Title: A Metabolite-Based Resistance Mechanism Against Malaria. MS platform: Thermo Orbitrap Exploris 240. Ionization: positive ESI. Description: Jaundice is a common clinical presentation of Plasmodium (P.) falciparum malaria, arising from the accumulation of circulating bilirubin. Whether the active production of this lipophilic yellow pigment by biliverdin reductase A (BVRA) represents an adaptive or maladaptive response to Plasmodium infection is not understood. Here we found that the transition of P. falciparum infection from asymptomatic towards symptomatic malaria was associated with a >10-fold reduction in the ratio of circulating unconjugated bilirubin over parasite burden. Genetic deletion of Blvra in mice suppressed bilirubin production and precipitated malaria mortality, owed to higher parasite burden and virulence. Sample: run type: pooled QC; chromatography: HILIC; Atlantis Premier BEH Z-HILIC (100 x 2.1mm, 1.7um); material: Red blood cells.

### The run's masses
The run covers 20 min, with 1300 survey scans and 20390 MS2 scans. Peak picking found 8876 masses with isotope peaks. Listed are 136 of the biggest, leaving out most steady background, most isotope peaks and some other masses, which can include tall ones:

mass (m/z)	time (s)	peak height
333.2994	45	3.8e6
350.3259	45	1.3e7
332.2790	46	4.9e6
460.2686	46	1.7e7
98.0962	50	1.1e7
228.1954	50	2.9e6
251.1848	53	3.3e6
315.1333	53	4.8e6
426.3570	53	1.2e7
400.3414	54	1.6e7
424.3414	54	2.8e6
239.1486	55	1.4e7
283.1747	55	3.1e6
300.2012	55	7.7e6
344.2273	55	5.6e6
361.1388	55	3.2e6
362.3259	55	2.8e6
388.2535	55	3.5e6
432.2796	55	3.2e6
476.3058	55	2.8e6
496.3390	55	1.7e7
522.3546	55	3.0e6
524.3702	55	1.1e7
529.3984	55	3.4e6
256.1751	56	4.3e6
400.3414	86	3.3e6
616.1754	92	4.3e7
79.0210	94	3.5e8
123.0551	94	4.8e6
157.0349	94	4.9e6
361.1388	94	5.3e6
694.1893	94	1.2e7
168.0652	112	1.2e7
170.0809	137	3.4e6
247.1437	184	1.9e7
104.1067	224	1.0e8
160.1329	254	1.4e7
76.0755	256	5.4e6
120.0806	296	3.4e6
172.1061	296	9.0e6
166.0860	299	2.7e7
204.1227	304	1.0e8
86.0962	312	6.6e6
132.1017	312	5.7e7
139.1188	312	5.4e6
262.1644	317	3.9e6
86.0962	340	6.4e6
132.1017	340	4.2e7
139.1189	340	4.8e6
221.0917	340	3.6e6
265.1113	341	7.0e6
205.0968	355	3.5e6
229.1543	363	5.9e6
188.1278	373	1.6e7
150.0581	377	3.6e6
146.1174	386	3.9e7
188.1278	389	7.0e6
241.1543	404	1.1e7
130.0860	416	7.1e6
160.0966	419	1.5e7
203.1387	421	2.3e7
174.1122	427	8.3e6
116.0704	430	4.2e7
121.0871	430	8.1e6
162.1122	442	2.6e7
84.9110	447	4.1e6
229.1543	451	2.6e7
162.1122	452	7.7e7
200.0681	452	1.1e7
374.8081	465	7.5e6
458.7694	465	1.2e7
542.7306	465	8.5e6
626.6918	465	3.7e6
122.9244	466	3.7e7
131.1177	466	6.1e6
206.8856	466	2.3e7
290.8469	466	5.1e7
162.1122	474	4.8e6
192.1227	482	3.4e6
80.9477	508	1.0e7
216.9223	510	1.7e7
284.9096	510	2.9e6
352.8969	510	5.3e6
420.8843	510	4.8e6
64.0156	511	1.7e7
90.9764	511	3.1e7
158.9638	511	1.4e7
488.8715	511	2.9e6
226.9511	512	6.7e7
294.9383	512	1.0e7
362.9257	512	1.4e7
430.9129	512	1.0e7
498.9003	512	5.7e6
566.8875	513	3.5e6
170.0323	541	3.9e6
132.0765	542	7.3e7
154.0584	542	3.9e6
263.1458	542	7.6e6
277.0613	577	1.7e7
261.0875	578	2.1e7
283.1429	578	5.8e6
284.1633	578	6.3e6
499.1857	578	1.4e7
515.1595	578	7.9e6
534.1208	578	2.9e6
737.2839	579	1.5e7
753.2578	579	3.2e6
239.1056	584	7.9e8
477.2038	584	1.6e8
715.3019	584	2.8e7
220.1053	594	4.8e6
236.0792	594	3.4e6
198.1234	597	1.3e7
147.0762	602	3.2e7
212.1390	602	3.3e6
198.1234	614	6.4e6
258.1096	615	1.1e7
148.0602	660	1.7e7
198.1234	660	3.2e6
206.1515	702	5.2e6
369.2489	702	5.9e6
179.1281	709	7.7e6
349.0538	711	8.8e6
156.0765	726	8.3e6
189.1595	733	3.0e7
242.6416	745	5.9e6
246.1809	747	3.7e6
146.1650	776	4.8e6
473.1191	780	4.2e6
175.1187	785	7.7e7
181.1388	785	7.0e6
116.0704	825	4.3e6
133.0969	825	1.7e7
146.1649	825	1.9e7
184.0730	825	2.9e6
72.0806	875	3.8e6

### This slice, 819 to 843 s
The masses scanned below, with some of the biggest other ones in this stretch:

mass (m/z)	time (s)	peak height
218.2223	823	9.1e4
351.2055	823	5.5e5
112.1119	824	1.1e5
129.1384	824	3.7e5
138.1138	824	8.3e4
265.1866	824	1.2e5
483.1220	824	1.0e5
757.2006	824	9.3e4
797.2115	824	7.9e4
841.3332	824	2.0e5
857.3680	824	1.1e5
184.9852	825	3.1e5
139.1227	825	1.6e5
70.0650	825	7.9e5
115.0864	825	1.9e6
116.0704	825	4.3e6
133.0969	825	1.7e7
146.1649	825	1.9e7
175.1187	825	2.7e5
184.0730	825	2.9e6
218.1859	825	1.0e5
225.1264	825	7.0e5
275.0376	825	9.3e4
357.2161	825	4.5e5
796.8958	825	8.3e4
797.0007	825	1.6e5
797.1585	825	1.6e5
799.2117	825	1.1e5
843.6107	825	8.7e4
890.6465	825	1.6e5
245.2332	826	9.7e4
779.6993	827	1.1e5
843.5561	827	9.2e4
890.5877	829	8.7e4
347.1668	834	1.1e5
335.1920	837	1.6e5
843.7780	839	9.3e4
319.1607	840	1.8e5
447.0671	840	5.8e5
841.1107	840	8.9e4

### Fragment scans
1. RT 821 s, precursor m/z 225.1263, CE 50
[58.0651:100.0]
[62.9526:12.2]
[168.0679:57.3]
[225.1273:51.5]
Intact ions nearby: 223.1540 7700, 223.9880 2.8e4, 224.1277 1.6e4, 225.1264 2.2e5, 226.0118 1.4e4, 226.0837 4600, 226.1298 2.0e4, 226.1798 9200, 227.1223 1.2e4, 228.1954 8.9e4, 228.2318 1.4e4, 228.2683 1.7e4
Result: The ion is C8H21N2O3S+. Likely class: Organic sulfonic acids and derivatives. A better scan would help confirm this.
Annotated peaks:
- 225.1273 C8H21N2O3S+ precursor
- 168.0679 C5H14NO3S+ loss of C3H7N
- 58.0651 C3H8N+

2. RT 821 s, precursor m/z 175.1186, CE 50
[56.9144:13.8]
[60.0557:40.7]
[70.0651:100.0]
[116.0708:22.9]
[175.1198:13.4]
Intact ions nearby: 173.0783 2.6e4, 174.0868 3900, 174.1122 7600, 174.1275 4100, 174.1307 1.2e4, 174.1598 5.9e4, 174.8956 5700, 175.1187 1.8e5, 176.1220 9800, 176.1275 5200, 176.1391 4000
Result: [M+H]+ of C6H14N4O2, probably Arginine, NC(N)=NCCCC(N)C(=O)O. Likely class: Carboxylic acids and derivatives.
Annotated peaks:
- 175.1198 C6H15N4O2+ precursor
- 116.0708 C5H10NO2+ loss of CH5N3
- 70.0651 C4H8N+
Ranked candidates for C6H14N4O2 [M+H]+:
- Arginine, NC(N)=NCCCC(N)C(=O)O: 0.89
- none of these: 0.11

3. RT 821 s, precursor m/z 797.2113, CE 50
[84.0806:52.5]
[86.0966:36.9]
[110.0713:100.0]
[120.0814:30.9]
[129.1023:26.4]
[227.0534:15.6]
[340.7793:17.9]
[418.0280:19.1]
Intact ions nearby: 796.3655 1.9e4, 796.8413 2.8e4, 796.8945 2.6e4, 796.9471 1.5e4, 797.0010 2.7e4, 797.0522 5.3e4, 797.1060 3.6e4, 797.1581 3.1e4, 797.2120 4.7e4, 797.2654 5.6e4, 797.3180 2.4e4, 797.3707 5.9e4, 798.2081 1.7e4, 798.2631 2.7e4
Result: Fragments with one fitting formula: 129.1023 C6H13N2O+, 110.0713 C5H8N3+, 86.0966 C5H12N+, 84.0806 C5H10N+. The spectrum may be mixed.

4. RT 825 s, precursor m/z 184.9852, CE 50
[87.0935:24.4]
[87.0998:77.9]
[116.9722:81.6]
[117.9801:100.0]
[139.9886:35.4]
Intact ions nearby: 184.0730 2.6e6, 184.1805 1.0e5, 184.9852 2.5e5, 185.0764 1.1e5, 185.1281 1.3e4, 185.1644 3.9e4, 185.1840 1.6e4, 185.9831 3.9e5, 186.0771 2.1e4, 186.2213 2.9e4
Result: Likely inorganic or metal-containing ion. A better scan would help confirm this.

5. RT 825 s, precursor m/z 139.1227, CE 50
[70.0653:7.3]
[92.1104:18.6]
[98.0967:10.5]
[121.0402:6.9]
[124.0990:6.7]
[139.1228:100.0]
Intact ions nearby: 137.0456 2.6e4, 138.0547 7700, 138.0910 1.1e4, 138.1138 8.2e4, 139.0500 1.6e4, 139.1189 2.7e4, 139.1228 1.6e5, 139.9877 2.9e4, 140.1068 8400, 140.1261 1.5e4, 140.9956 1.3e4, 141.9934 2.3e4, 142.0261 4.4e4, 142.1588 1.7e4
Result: The ion is C8H15N2+.

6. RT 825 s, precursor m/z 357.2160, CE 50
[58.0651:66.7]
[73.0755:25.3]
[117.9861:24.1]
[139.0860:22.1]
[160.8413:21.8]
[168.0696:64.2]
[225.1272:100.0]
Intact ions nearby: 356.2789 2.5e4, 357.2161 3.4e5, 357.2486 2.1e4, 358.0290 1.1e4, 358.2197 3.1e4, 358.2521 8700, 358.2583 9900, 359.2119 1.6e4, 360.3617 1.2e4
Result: Fragments with one fitting formula: 73.0755 C3H9N2+, 58.0651 C3H8N+.

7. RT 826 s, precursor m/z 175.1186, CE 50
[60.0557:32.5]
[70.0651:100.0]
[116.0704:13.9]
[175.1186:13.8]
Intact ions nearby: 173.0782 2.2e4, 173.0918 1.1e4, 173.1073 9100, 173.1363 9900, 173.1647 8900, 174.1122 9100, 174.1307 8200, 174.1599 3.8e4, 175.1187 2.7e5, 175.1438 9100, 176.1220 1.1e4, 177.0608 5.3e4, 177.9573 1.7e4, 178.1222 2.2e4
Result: [M+H]+ of C6H14N4O2, probably Arginine, NC(N)=NCCCC(N)C(=O)O. Likely class: Carboxylic acids and derivatives.
Annotated peaks:
- 175.1186 C6H15N4O2+ precursor
- 116.0704 C5H10NO2+ loss of CH5N3
- 70.0651 C4H8N+
Ranked candidates for C6H14N4O2 [M+H]+:
- Arginine, NC(N)=NCCCC(N)C(=O)O: 0.89
- none of these: 0.11

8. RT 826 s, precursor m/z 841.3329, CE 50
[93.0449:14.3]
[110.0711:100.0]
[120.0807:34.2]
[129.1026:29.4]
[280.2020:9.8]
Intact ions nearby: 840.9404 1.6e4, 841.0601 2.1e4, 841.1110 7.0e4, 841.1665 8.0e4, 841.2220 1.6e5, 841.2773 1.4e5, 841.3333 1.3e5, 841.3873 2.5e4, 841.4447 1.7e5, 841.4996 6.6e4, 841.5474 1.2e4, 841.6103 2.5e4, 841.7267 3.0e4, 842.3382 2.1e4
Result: Fragments with one fitting formula: 129.1026 C6H13N2O+, 120.0807 C8H10N+, 110.0711 C5H8N3+, 93.0449 C5H5N2+. The spectrum may be mixed.

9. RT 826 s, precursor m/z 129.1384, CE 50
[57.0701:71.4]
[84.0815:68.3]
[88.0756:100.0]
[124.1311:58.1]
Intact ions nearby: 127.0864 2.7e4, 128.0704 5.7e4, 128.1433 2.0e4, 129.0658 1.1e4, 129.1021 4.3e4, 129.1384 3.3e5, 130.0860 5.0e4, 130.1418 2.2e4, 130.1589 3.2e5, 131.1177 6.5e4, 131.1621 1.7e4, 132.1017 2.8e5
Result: The ion is C7H17N2+. May be an in-source fragment. Some main peaks are unassigned, so the spectrum may be mixed.

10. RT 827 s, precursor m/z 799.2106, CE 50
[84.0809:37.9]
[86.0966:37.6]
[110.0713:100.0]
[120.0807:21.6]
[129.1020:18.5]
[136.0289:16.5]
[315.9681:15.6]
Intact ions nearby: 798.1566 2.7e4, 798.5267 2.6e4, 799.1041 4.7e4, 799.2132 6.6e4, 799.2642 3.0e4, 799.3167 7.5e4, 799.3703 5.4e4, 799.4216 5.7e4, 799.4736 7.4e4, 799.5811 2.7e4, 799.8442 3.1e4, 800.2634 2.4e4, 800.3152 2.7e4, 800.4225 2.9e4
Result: Fragments with one fitting formula: 129.1020 C6H13N2O+, 120.0807 C8H10N+, 110.0713 C5H8N3+, 86.0966 C5H12N+, 84.0809 C5H10N+. The spectrum may be mixed.

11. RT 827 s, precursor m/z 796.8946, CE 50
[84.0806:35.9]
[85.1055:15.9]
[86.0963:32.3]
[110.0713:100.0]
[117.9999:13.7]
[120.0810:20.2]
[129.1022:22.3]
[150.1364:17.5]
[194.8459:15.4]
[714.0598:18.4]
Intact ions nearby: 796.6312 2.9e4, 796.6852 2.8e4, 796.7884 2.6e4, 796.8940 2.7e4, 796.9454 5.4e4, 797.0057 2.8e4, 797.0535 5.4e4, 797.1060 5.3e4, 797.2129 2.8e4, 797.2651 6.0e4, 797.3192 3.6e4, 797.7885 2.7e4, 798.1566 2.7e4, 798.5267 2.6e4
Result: Fragments with one fitting formula: 129.1022 C6H13N2O+, 120.0810 C8H10N+, 110.0713 C5H8N3+, 86.0963 C5H12N+, 84.0806 C5H10N+. The spectrum may be mixed.

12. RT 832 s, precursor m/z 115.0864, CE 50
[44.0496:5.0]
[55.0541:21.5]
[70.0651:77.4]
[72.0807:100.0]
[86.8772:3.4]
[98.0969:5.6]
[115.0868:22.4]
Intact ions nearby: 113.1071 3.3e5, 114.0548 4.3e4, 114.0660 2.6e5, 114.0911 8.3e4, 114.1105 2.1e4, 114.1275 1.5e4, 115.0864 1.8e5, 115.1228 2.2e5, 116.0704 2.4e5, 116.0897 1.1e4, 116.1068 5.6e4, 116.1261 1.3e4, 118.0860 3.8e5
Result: Ion C5H11N2O+, likely [M+H]+ of C5H10N2O; structure open. The spectrum may be mixed.
Annotated peaks:
- 115.0868 C5H11N2O+ precursor
- 72.0807 C4H10N+ loss of HNCO
- 70.0651 C4H8N+ loss of CH3NO
- 55.0541 C4H7+ loss of CH4N2O
- 44.0496 C2H6N+ loss of C3H5NO

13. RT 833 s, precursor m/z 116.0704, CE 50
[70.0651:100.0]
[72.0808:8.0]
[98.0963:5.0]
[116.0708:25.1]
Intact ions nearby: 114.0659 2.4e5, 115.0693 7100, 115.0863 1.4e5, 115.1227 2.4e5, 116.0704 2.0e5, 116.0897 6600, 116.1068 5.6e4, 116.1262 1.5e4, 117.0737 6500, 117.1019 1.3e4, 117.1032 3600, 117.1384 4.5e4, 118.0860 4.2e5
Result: The ion is C5H10NO2+. May be an in-source fragment.
Annotated peaks:
- 116.0708 C5H10NO2+ precursor
- 72.0808 C4H10N+ loss of CO2
- 70.0651 C4H8N+ loss of CH2O2

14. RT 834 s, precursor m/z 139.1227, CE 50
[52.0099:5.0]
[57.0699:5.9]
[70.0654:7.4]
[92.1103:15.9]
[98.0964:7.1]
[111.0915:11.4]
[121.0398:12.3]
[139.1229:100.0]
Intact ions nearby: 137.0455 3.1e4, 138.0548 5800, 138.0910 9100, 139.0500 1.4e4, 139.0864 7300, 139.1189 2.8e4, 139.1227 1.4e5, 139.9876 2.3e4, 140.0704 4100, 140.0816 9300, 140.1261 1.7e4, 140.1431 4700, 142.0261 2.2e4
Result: The ion is C8H15N2+.

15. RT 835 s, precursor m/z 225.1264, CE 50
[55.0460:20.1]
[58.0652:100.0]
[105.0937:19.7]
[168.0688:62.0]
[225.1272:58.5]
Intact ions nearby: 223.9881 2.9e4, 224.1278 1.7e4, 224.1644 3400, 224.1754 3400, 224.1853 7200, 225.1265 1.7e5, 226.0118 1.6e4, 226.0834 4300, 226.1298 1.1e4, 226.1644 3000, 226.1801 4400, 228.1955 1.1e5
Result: Ion C8H21N2O3S+, likely [M+H]+ of C8H20N2O3S; structure open.
Annotated peaks:
- 225.1272 C8H21N2O3S+ precursor
- 168.0688 C5H14NO3S+ loss of C3H7N
- 58.0652 C3H8N+

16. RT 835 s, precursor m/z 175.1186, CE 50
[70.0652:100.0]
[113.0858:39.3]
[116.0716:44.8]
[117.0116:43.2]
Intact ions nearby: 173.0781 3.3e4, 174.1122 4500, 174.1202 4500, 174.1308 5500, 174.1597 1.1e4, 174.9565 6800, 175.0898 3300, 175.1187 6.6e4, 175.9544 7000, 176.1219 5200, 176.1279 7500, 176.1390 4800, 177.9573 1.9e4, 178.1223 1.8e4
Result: Tentatively Arginine, NC(N)=NCCCC(N)C(=O)O (C6H14N4O2, [M+H]+).

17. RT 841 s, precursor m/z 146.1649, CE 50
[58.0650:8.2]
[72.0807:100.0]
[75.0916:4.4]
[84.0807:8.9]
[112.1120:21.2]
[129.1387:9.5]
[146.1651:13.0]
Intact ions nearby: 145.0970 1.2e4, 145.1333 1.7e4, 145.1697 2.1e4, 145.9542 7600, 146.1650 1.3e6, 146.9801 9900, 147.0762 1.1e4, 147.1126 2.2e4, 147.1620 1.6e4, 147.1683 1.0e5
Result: [M+H]+, C7H19N3, NCCCCNCCCN, spermidine [level 2].
Annotated peaks:
- 146.1651 C7H20N3+ precursor
- 129.1387 C7H17N2+ loss of NH3
- 75.0916 C3H11N2+ loss of C4H9N
- 72.0807 C4H10N+ loss of C3H10N2
- 58.0650 C3H8N+ loss of C4H12N2

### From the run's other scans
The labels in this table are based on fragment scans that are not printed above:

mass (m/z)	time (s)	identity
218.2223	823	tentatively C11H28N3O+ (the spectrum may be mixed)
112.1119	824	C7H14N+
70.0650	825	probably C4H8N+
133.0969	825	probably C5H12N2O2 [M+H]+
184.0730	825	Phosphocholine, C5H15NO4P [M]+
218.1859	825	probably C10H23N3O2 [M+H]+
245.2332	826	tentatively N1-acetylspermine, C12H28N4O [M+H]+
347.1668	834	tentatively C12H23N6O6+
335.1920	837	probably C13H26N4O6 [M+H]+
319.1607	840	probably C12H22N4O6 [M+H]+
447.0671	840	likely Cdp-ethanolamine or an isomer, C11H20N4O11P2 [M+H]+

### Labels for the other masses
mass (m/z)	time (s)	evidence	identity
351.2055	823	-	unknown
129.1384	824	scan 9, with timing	probably [M+H-NH3]+ of the molecule that gives 146.1649 (putatively spermidine)
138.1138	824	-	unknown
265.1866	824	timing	probably [2M+H]+ of the molecule that gives 133.0969 (C5H12N2O2)
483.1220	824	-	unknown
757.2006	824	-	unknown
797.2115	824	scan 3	unknown
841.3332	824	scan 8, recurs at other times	unknown (perhaps background, or a peak's tail)
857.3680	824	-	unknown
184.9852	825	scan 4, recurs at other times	probably an inorganic or metal-containing ion (perhaps background, or a peak's tail)
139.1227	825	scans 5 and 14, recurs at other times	probably C8H15N2+ (perhaps background, or a peak's tail)
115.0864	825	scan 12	probably C5H10N2O [M+H]+ (the spectrum may be mixed)
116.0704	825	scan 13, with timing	probably [M+H-NH3]+ of the molecule that gives 133.0969 (C5H12N2O2)
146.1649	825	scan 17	putatively spermidine, C7H19N3 [M+H]+
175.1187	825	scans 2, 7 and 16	likely Arginine, C6H14N4O2 [M+H]+
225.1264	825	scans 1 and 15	probably C8H20N2O3S [M+H]+
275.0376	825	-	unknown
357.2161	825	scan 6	unknown
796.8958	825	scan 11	unknown
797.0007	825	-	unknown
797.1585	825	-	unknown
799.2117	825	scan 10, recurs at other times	unknown (perhaps background, or a peak's tail)
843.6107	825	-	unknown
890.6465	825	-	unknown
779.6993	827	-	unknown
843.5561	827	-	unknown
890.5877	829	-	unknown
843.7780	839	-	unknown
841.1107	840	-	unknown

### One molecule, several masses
- At 825 s, 2 masses probably come from one molecule, putatively spermidine (C7H19N3): 146.1649 [M+H]+ and 129.1384 [M+H-NH3]+.
- At 825 s, 3 masses probably come from one molecule, C5H12N2O2: 133.0969 [M+H]+, 265.1866 [2M+H]+ and 116.0704 [M+H-NH3]+.